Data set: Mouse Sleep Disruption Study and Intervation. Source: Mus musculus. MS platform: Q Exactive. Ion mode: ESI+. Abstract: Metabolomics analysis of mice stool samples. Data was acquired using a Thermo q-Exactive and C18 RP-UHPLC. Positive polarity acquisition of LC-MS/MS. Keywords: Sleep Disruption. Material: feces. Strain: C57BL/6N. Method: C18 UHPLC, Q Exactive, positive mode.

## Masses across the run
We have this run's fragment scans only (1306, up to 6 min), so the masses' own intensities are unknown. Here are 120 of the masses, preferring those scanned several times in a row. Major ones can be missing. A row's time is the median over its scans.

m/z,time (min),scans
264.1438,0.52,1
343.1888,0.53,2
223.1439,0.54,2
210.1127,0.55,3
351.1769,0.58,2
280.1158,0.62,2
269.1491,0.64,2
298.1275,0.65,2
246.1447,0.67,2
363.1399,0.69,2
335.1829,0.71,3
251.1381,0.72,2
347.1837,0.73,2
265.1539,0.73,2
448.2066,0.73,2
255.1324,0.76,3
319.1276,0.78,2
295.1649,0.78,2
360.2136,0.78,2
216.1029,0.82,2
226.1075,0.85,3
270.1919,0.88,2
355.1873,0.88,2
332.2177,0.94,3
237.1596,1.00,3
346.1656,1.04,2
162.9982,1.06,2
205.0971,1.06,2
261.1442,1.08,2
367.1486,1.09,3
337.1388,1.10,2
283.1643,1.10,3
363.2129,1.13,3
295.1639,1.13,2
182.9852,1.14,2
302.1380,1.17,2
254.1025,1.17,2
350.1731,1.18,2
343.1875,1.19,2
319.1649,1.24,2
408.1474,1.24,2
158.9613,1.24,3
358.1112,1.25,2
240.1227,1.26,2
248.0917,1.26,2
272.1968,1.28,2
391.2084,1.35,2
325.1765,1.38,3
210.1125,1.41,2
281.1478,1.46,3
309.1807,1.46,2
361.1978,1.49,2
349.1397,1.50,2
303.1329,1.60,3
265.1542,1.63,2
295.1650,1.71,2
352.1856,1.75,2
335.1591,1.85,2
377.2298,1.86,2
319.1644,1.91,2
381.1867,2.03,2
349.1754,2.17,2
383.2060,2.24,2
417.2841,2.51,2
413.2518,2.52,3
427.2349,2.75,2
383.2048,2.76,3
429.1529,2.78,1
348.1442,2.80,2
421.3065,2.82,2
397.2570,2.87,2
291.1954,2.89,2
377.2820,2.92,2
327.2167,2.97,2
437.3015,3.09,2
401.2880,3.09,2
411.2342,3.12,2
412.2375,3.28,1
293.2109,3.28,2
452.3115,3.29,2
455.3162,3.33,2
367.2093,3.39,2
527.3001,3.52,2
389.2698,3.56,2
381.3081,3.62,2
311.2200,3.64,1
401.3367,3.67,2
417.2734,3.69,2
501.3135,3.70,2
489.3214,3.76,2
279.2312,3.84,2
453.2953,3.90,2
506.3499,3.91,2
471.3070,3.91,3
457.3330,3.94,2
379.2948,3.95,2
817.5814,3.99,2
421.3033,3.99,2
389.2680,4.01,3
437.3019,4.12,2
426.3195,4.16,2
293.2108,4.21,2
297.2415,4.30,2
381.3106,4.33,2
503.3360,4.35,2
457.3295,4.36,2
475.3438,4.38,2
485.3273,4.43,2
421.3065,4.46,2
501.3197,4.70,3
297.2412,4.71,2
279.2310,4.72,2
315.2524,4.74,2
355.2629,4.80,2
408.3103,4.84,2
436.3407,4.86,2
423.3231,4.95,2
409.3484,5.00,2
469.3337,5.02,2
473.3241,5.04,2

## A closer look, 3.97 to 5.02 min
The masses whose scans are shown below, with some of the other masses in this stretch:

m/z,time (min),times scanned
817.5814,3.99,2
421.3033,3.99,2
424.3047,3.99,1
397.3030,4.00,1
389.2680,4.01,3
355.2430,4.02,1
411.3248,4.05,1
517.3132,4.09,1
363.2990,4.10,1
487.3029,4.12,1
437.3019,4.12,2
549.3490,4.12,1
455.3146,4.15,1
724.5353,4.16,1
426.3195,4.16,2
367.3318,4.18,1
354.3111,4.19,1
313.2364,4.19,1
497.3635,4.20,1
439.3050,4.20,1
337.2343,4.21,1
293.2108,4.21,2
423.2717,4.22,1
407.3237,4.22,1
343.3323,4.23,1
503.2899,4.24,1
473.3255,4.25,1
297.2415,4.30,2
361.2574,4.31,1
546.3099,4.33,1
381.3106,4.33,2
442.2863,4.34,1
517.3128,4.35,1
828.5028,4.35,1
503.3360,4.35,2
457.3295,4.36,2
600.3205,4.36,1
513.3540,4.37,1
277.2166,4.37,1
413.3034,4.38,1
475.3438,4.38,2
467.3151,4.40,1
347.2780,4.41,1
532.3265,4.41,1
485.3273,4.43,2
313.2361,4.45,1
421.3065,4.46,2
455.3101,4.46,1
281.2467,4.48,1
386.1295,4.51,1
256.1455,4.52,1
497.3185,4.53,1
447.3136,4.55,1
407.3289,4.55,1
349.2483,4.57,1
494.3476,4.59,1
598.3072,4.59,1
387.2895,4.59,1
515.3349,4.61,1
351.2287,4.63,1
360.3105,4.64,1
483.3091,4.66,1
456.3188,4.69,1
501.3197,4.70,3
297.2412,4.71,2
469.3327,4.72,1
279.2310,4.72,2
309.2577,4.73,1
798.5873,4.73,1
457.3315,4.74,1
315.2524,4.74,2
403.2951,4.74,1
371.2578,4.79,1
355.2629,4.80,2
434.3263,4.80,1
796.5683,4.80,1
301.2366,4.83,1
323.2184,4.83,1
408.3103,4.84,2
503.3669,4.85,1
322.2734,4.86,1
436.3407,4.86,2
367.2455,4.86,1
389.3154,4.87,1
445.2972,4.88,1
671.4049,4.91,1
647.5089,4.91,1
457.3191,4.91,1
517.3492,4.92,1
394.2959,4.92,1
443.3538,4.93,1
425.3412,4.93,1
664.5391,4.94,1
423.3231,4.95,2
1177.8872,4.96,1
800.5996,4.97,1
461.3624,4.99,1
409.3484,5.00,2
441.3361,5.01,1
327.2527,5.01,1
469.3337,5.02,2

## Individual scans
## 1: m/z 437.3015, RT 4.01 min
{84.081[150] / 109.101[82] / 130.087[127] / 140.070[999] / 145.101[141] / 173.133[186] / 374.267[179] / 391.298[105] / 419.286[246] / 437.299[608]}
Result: Best ion formula, uncertain: C24H41N2O5+. This scan alone may not settle the call.
Annotated peaks: 437.299 C24H41N2O5+ precursor | 374.267 C23H36NO3+ (loss of CH5NO2) | 173.133 C13H17+ | 145.101 C11H13+ | 140.070 C7H10NO2+ | 109.101 C8H13+ | 84.081 C5H10N+

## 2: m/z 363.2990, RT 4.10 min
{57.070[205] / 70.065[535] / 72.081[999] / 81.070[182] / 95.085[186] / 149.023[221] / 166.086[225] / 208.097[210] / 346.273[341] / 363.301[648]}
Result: Best ion formula, uncertain: C22H39N2O2+.
Annotated peaks: 363.301 C22H39N2O2+ precursor | 346.273 C22H36NO2+ (loss of NH3) | 166.086 C9H12NO2+ | 95.085 C7H11+ | 81.070 C6H9+ | 72.081 C4H10N+ | 70.065 C4H8N+ | 57.070 C4H9+

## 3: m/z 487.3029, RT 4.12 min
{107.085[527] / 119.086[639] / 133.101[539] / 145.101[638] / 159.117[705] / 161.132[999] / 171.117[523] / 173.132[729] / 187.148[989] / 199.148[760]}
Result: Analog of ilexgeninA (CC1CCC2(C(=O)O)CCC3(C)C(=CCC4C5(C)CCC(O)C(C)(C(=O)O)C5CCC43C)C2C1(C)O); mass difference -16.0313, -CH4. (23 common, 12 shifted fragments) Likely C29H42O6, observed as [M+H]+. The link is tentative.
Annotated peaks: 199.148 C15H19+ | 187.148 C14H19+ | 173.132 C13H17+ | 171.117 C13H15+ | 161.132 C12H17+ | 159.117 C12H15+ | 145.101 C11H13+ | 133.101 C10H13+ | 119.086 C9H11+ | 107.085 C8H11+

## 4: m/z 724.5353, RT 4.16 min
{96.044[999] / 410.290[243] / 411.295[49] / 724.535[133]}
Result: Tentative formulas, best first: C41H74NO9+ 0.59. The first would be C41H73NO9 as [M+H]+. Assuming C41H74NO9+: peaks explained: 410.290 C23H40NO5+, 96.044 C5H6NO+.

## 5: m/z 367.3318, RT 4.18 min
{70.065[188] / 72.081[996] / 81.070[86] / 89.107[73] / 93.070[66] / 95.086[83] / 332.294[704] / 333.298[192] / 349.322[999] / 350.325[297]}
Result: Composition C22H43N2O2+; not identified further.
Annotated peaks: 349.322 C22H41N2O+ (loss of H2O) | 332.294 C22H38NO+ (loss of H2O + NH3) | 95.086 C7H11+ | 93.070 C7H9+ | 89.107 C4H13N2+ | 81.070 C6H9+ | 72.081 C4H10N+ | 70.065 C4H8N+

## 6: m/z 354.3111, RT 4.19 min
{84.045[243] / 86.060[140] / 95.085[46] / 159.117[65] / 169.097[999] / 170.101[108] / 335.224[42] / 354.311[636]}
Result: Tentatively N-[3-(dodecylamino)propyl]-5-oxopyrrolidine-2-carboxamide, CCCCCCCCCCCCNCCCNC(=O)C1CCC(=O)N1 or a related isomer (C20H39N3O2, [M+H]+). Class: Carboxylic acids and derivatives.
Annotated peaks: 354.311 C20H40N3O2+ precursor | 169.097 C8H13N2O2+ | 159.117 C12H15+ | 95.085 C7H11+ | 86.060 C4H8NO+ | 84.045 C4H6NO+

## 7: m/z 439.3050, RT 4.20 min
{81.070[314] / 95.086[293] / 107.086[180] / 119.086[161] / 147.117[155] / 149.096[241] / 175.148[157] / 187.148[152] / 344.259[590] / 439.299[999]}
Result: By mass alone: 147.117 C11H15+, 119.086 C9H11+, 107.086 C8H11+, 95.086 C7H11+, 81.070 C6H9+.

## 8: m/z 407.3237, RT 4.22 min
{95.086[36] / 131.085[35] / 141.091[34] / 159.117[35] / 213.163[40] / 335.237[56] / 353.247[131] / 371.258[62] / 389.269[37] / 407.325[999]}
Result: By mass alone: 159.117 C12H15+, 131.085 C10H11+, 95.086 C7H11+.

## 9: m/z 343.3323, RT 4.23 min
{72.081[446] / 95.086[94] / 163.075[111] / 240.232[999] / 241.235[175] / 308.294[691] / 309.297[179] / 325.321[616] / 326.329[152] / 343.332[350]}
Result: C20H43N2O2+; most likely C20H42N2O2 as [M+H]+. No structure assigned. Class: Fatty Acyls.
Annotated peaks: 343.332 C20H43N2O2+ precursor | 325.321 C20H41N2O+ (loss of H2O) | 308.294 C20H38NO+ (loss of H2O + NH3) | 240.232 C15H30NO+ | 95.086 C7H11+ | 72.081 C4H10N+
Candidates for C20H42N2O2 [M+H]+, with the chance of each: CCCCCCCC(O)CCCCCCCC(=O)NCCCCN (in silico) 0.04 | CCCCCCCCC(O)CCCCCCC(=O)NCCCCN (in silico) 0.03 | CCCCCCCCCC(O)CCCCCC(=O)NCCCCN (in silico) 0.03 | NCCCCNC(=O)CCCCCCCCCCCCCCCO (in silico) 0.03 | none of these 0.87

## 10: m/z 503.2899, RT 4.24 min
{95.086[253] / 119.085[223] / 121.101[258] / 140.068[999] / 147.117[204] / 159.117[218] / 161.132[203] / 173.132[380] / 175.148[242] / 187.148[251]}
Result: By mass alone: 173.132 C13H17+, 161.132 C12H17+, 159.117 C12H15+, 147.117 C11H15+, 121.101 C9H13+, 119.085 C9H11+, 95.086 C7H11+.

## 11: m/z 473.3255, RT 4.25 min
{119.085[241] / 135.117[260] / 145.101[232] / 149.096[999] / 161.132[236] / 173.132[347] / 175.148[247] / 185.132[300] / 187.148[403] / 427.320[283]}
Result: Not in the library, but it fragments like Platanic acid (CC(=O)C1CCC2(C(=O)O)CCC3(C)C(CCC4C5(C)CCC(O)C(C)(C)C5CCC43C)C12) offset by +13.9793 = +O -H2. 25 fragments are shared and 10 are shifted. So [M+H]+ of C29H44O5. The formula is firmer than the structure.
Annotated peaks: 427.320 C28H43O3+ (loss of CH2O2) | 187.148 C14H19+ | 185.132 C14H17+ | 175.148 C13H19+ | 173.132 C13H17+ | 161.132 C12H17+ | 149.096 C10H13O+ | 145.101 C11H13+ | 135.117 C10H15+ | 119.085 C9H11+

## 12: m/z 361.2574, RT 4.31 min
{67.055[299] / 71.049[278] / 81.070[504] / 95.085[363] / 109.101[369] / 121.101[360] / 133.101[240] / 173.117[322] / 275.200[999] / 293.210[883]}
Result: By mass alone: 133.101 C10H13+, 121.101 C9H13+, 109.101 C8H13+, 95.085 C7H11+, 81.070 C6H9+, 71.049 C4H7O+, 67.055 C5H7+.

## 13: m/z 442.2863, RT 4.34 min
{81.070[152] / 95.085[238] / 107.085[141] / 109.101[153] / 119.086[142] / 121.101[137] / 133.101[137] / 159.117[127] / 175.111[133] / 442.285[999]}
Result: By mass alone: 159.117 C12H15+, 133.101 C10H13+, 121.101 C9H13+, 119.086 C9H11+, 109.101 C8H13+, 107.085 C8H11+, 95.085 C7H11+, 81.070 C6H9+.

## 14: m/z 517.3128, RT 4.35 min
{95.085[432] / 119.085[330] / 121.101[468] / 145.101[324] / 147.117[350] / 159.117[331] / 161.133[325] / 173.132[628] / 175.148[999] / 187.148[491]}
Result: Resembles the [M+H]+ spectrum of ilexgeninA (CC1CCC2(C(=O)O)CCC3(C)C(=CCC4C5(C)CCC(O)C(C)(C(=O)O)C5CCC43C)C2C1(C)O, m/z 503.3367); the precursor differs by +O -H2. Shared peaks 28, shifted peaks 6. Formula C30H44O7, [M+H]+. Likely change: CH2 oxidized to a carbonyl. The formula is firmer than the structure.
Annotated peaks: 187.148 C14H19+ | 175.148 C13H19+ | 173.132 C13H17+ | 161.133 C12H17+ | 159.117 C12H15+ | 147.117 C11H15+ | 145.101 C11H13+ | 121.101 C9H13+ | 119.085 C9H11+ | 95.085 C7H11+

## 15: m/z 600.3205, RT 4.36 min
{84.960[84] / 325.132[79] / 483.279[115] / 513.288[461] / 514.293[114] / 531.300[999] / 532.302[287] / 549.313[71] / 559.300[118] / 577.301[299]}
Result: No confident match or formula.

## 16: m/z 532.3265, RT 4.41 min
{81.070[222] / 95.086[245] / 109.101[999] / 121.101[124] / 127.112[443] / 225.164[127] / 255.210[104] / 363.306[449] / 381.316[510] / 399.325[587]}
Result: Best ion formula, uncertain: C27H50NO7S+.
Annotated peaks: 363.306 C24H43S+ | 255.210 C19H27+ | 225.164 C17H21+ | 127.112 C8H15O+ | 121.101 C9H13+ | 109.101 C8H13+ | 95.086 C7H11+ | 81.070 C6H9+

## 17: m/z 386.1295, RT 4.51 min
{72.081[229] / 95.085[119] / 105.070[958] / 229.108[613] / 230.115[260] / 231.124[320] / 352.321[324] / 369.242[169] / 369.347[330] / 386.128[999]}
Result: Best ion formula, uncertain: C18H20N5O3S+.
Annotated peaks: 386.128 C18H20N5O3S+ precursor | 231.124 C12H15N4O+ | 230.115 C12H14N4O+• | 229.108 C12H13N4O+ | 105.070 C8H9+ | 95.085 C7H11+ | 72.081 C4H10N+

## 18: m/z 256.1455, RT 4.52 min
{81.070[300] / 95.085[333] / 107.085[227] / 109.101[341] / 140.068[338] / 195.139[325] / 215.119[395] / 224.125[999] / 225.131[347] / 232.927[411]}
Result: By mass alone: 109.101 C8H13+, 107.085 C8H11+, 95.085 C7H11+, 81.070 C6H9+.

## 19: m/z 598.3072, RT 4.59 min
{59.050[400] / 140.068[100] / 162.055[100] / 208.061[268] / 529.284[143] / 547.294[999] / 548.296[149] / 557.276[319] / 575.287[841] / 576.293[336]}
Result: By mass alone: 59.050 C3H7O+.

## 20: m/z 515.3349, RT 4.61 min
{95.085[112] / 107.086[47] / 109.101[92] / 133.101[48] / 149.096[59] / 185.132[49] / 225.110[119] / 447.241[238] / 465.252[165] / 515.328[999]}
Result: By mass alone: 133.101 C10H13+, 109.101 C8H13+, 107.086 C8H11+, 95.085 C7H11+.

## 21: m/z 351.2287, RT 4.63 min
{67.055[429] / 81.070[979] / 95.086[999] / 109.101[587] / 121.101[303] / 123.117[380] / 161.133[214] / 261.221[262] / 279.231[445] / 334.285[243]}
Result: By mass alone: 161.133 C12H17+, 123.117 C9H15+, 121.101 C9H13+, 109.101 C8H13+, 95.086 C7H11+, 81.070 C6H9+, 67.055 C5H7+. Tentative formulas, best first: C19H31N2O4+ 0.22.

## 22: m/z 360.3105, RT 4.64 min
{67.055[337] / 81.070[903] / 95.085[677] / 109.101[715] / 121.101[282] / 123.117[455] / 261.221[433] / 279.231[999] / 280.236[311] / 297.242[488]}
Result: C20H42NO4+; most likely C20H38O4 as [M+NH4]+. No structure assigned.
Annotated peaks: 297.242 C18H33O3+ | 279.231 C18H31O2+ | 261.221 C18H29O+ | 123.117 C9H15+ | 121.101 C9H13+ | 109.101 C8H13+ | 95.085 C7H11+ | 81.070 C6H9+ | 67.055 C5H7+

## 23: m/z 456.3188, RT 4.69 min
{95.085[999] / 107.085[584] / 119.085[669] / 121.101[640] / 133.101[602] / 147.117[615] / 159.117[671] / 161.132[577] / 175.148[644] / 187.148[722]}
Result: Best ion formula, uncertain: C29H43O4+. What was isolated is the M+1 isotope of that ion.

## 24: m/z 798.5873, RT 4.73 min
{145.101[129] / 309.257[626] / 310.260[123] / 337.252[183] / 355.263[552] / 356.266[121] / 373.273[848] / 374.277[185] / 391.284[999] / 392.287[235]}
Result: [2M+NH4]+ of C24H38O4; probably 12-Ketolithocholic acid, CC(CCC(=O)O)C1CCC2C3CCC4CC(O)CCC4(C)C3CC(=O)C12C or a near isomer. Class: Steroids and steroid derivatives. This ion alone may not settle the call.
Annotated peaks: 391.284 C24H39O4+ | 373.273 C24H37O3+ | 355.263 C24H35O2+ | 337.252 C24H33O+ | 309.257 C23H33+ | 145.101 C11H13+

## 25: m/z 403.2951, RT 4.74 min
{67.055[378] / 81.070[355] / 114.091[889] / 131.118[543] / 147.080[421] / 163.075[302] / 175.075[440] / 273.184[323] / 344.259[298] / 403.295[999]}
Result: Best ion formula, uncertain: C24H39N2O3+.
Annotated peaks: 403.295 C24H39N2O3+ precursor | 344.259 C22H34NO2+ (loss of C2H5NO) | 273.184 C18H25O2+ | 175.075 C11H11O2+ | 163.075 C10H11O2+ | 147.080 C10H11O+ | 131.118 C6H15N2O+ | 114.091 C6H12NO+ | 81.070 C6H9+ | 67.055 C5H7+

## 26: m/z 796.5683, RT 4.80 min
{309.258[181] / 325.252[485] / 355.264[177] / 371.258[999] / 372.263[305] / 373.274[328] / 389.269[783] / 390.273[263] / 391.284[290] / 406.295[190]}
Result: Best ion formula, uncertain: C48H78NO8+.
Annotated peaks: 406.295 C24H40NO4+ | 391.284 C24H39O4+ | 389.269 C24H37O4+ | 373.274 C24H37O3+ | 371.258 C24H35O3+ | 355.264 C24H35O2+ | 325.252 C23H33O+ | 309.258 C23H33+
Candidates for C48H74O8 [M+NH4]+, with the chance of each: CC(CCC(=O)O)C1CCC2C3CCC4CC(OC(=O)CCC(C)C5CCC6C7C(O)CC8CC(O)CCC8(C)C7CC(=O)C56C)CCC4(C)C3CC(=O)C12C (in silico) 0.13 | none of these 0.87

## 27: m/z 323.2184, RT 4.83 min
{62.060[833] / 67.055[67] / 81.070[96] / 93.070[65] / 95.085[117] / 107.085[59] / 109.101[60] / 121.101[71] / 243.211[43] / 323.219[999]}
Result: Composition C17H32NaO4+; not identified further. This ion alone may not settle the call.

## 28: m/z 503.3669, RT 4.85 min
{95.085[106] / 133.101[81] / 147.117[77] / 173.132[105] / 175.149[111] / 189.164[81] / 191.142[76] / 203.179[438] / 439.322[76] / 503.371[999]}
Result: C29H52NaO5+; most likely C29H52O5 as [M+Na]+. No structure assigned. This scan alone may not settle the call.
Annotated peaks: 503.371 C29H52NaO5+ precursor | 203.179 C15H23+ | 191.142 C13H19O+ | 189.164 C14H21+ | 175.149 C13H19+ | 173.132 C13H17+ | 147.117 C11H15+ | 133.101 C10H13+ | 95.085 C7H11+

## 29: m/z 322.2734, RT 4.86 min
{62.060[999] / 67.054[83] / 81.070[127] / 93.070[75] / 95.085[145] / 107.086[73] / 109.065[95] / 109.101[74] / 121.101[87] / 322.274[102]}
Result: Tentatively the lipid NAE 18:3 (C20H35NO2, [M+H]+).
Annotated peaks: 322.274 C20H36NO2+ precursor | 121.101 C9H13+ | 109.101 C8H13+ | 109.065 C7H9O+ | 107.086 C8H11+ | 95.085 C7H11+ | 93.070 C7H9+ | 81.070 C6H9+ | 67.054 C5H7+ | 62.060 C2H8NO+

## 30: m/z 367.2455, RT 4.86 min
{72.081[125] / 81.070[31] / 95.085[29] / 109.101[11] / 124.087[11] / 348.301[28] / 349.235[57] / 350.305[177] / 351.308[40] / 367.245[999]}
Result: Composition C19H36NaO5+; not identified further.

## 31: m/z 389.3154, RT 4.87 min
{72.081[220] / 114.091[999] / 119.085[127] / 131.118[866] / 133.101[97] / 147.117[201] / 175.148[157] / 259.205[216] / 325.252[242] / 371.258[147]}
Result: By mass alone: 147.117 C11H15+, 133.101 C10H13+, 119.085 C9H11+, 72.081 C4H10N+. Tentative formulas, best first: C24H41N2O2+ 0.38.

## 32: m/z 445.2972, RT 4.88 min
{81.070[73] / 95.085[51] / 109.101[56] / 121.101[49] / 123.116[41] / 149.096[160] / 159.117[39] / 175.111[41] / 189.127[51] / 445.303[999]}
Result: By mass alone: 159.117 C12H15+, 123.116 C9H15+, 121.101 C9H13+, 109.101 C8H13+, 95.085 C7H11+, 81.070 C6H9+. Tentative formulas, best first: C24H45O5S+ 0.30.

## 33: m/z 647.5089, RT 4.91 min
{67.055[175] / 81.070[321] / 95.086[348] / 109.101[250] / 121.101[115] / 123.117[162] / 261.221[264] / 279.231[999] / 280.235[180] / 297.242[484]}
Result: Composition C36H71O9+; not identified further. This ion alone may not settle the call.
Annotated peaks: 297.242 C18H33O3+ | 279.231 C18H31O2+ | 261.221 C18H29O+ | 123.117 C9H15+ | 121.101 C9H13+ | 109.101 C8H13+ | 95.086 C7H11+ | 81.070 C6H9+ | 67.055 C5H7+

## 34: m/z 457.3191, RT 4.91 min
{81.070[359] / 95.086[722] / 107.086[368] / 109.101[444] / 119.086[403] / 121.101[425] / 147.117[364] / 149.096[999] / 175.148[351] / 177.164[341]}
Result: Level 4: C31H40N2O | [M+H]+.
Annotated peaks: 177.164 C13H21+ | 175.148 C13H19+ | 149.096 C10H13O+ | 147.117 C11H15+ | 121.101 C9H13+ | 119.086 C9H11+ | 109.101 C8H13+ | 107.086 C8H11+ | 95.086 C7H11+ | 81.070 C6H9+

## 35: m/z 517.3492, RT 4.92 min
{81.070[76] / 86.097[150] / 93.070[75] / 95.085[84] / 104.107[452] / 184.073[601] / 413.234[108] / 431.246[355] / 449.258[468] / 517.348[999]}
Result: By mass alone: 104.107 C5H14NO+, 95.085 C7H11+, 93.070 C7H9+, 86.097 C5H12N+, 81.070 C6H9+.

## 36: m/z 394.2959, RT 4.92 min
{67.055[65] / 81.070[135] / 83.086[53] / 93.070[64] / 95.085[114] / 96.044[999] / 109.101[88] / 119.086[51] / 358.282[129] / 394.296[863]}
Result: Best ion formula, uncertain: C23H40NO4+.
Annotated peaks: 394.296 C23H40NO4+ precursor | 119.086 C9H11+ | 109.101 C8H13+ | 96.044 C5H6NO+ | 95.085 C7H11+ | 93.070 C7H9+ | 83.086 C6H11+ | 81.070 C6H9+ | 67.055 C5H7+

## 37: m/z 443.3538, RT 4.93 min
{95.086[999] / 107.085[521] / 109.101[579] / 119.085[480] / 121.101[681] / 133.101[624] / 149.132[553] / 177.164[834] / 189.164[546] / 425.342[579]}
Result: Level 3: related to the [M+H]+ ion of 22-Hydoxy-2-hopen-1-one, CC(C)(O)C1CCC2(C)C1CCC1(C)C2CCC2C3(C)C(=O)C=CC(C)(C)C3CCC21C, with +O -CH2 (+1.9793 Da). 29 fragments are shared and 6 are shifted. Ion C29H47O3+, neutral C29H46O3. The scaffold is a hypothesis.
Annotated peaks: 425.342 C29H45O2+ (loss of H2O) | 189.164 C14H21+ | 177.164 C13H21+ | 149.132 C11H17+ | 133.101 C10H13+ | 121.101 C9H13+ | 119.085 C9H11+ | 109.101 C8H13+ | 107.085 C8H11+ | 95.086 C7H11+

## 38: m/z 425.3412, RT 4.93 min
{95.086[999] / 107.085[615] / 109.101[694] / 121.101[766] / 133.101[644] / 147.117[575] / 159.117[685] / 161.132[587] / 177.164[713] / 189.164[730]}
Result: Comes out with scan 37, and the two masses fit one molecule, C29H46O3, as [M+H]+ there and [M+H-H2O]+ here. The ion is then C29H45O2+.
Annotated peaks: 189.164 C14H21+ | 177.164 C13H21+ | 161.132 C12H17+ | 159.117 C12H15+ | 147.117 C11H15+ | 133.101 C10H13+ | 121.101 C9H13+ | 109.101 C8H13+ | 107.085 C8H11+ | 95.086 C7H11+

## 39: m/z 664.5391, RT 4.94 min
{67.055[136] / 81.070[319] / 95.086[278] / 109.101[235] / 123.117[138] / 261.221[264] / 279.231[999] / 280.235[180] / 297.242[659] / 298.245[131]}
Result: C36H74NO9+; most likely C36H70O9 as [M+NH4]+. No structure assigned.
Annotated peaks: 297.242 C18H33O3+ | 279.231 C18H31O2+ | 261.221 C18H29O+ | 123.117 C9H15+ | 109.101 C8H13+ | 95.086 C7H11+ | 81.070 C6H9+ | 67.055 C5H7+

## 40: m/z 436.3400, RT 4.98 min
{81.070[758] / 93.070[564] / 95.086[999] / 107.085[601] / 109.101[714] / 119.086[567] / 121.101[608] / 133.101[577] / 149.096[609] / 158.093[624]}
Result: Best ion formula, uncertain: C26H46NO4+.
Annotated peaks: 149.096 C10H13O+ | 133.101 C10H13+ | 121.101 C9H13+ | 119.086 C9H11+ | 109.101 C8H13+ | 107.085 C8H11+ | 95.086 C7H11+ | 93.070 C7H9+ | 81.070 C6H9+

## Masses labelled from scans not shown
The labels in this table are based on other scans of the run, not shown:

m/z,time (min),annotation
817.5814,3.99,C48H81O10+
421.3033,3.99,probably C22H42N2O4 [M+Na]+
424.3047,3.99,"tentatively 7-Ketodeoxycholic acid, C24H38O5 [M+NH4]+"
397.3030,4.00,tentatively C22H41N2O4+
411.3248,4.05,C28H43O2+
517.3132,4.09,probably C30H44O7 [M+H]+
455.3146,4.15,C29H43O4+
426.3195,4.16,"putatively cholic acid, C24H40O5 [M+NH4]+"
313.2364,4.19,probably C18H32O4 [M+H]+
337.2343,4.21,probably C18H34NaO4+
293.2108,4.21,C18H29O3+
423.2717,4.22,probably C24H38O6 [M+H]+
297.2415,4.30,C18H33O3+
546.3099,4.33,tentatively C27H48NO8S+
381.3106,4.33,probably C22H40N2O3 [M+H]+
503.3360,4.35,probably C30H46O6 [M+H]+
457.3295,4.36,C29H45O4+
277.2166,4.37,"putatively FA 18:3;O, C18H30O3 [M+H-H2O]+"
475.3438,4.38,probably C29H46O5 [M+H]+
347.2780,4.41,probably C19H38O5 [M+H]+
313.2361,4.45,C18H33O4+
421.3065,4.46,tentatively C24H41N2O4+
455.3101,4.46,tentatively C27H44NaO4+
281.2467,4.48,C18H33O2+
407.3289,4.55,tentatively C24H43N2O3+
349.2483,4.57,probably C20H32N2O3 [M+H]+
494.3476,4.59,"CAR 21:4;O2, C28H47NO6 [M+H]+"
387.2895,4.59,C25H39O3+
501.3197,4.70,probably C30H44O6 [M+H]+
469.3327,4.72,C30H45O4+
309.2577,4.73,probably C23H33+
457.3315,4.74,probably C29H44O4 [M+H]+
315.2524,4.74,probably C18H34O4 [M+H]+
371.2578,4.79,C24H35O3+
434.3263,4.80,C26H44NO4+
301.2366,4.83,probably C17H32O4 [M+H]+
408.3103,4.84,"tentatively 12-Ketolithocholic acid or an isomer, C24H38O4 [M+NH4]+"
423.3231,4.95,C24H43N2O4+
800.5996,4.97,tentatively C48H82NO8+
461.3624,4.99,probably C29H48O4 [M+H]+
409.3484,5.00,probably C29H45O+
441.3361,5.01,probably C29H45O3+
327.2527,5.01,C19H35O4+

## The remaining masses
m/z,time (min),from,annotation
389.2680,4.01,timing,probably [M+H-H2O]+ of the molecule that gives 424.3047 (tentatively 7-Ketodeoxycholic acid)
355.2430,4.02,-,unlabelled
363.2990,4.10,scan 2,tentatively C22H39N2O2+
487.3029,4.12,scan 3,probably C29H42O6 [M+H]+
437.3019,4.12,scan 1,tentatively C24H41N2O5+
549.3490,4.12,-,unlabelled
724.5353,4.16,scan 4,unlabelled
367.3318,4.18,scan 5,C22H43N2O2+
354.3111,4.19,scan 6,"tentatively N-[3-(dodecylamino)propyl]-5-oxopyrrolidine-2-carboxamide or an isomer, C20H39N3O2 [M+H]+, usually a lab contaminant"
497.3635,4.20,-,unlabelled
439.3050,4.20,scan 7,unlabelled
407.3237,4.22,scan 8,unlabelled
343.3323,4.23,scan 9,probably C20H42N2O2 [M+H]+
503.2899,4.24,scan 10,unlabelled
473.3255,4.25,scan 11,probably C29H44O5 [M+H]+
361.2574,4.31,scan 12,unlabelled
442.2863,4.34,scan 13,unlabelled
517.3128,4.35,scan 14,probably C30H44O7 [M+H]+
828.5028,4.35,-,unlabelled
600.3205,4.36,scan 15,unlabelled
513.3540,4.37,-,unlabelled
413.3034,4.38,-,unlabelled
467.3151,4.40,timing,probably [M+H-2H2O]+ of the molecule that gives 503.3360 (C30H46O6)
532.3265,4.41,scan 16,tentatively C27H50NO7S+
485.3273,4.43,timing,probably [M+H-H2O]+ of the molecule that gives 503.3360 (C30H46O6)
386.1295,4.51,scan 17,tentatively C18H20N5O3S+
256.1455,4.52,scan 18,unlabelled
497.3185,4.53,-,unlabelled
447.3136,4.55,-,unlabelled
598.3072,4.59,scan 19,unlabelled
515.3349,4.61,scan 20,unlabelled
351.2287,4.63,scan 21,unlabelled
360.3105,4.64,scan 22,probably C20H38O4 [M+NH4]+
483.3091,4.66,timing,probably [M+H-H2O]+ of the molecule that gives 501.3197 (C30H44O6)
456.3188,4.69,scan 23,perhaps an isotope peak of C29H43O4+
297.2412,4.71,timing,probably [M+H-H2O]+ of the molecule that gives 315.2524 (C18H34O4)
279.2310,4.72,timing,probably [M+H-2H2O]+ of the molecule that gives 315.2524 (C18H34O4)
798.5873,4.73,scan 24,"likely 12-Ketolithocholic acid or an isomer, C24H38O4 [2M+NH4]+"
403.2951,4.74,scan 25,tentatively C24H39N2O3+
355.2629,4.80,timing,probably [M+H-2H2O]+ of the molecule that gives 798.5873 (likely 12-Ketolithocholic acid or an isomer)
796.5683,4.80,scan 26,tentatively C48H78NO8+
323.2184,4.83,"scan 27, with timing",probably [M+Na]+ of the molecule that gives 301.2366 (C17H32O4)
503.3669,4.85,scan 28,probably C29H52O5 [M+Na]+
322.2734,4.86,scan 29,"tentatively NAE 18:3, C20H35NO2 [M+H]+"
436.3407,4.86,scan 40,tentatively C26H46NO4+
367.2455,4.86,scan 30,probably C19H36NaO5+
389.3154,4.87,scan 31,unlabelled
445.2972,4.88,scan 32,unlabelled
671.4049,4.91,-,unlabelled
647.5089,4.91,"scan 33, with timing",probably [M+H]+ of the molecule that gives 664.5391 (C36H70O9)
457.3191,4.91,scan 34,probably C31H40N2O [M+H]+
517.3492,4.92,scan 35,unlabelled
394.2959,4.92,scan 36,tentatively C23H40NO4+
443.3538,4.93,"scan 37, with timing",probably [M+H-H2O]+ of the molecule that gives 461.3624 (C29H48O4)
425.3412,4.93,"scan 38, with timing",probably [M+H-2H2O]+ of the molecule that gives 461.3624 (C29H48O4)
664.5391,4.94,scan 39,probably C36H70O9 [M+NH4]+
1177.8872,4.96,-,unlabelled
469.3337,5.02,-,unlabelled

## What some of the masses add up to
- At 3.99 min, 2 masses probably come from one molecule, tentatively 7-Ketodeoxycholic acid (C24H38O5): 424.3047 [M+NH4]+ and 389.2680 [M+H-H2O]+.
- At 4.35 min, 3 masses probably come from one molecule, C30H46O6: 503.3360 [M+H]+, 485.3273 [M+H-H2O]+ and 467.3151 [M+H-2H2O]+.
- At 4.70 min, 2 masses probably come from one molecule, C30H44O6: 501.3197 [M+H]+ and 483.3091 [M+H-H2O]+.
- At 4.73 min, 2 masses probably come from one molecule, likely 12-Ketolithocholic acid or an isomer (C24H38O4): 798.5873 [2M+NH4]+ and 355.2629 [M+H-2H2O]+.
- At 4.74 min, 3 masses probably come from one molecule, C18H34O4: 315.2524 [M+H]+, 297.2412 [M+H-H2O]+ and 279.2310 [M+H-2H2O]+.
- At 4.83 min, 2 masses probably come from one molecule, C17H32O4: 301.2366 [M+H]+ and 323.2184 [M+Na]+.
- At 4.94 min, 2 masses probably come from one molecule, C36H70O9: 664.5391 [M+NH4]+ and 647.5089 [M+H]+.
- At 4.99 min, 3 masses probably come from one molecule, C29H48O4: 461.3624 [M+H]+, 443.3538 [M+H-H2O]+ and 425.3412 [M+H-2H2O]+.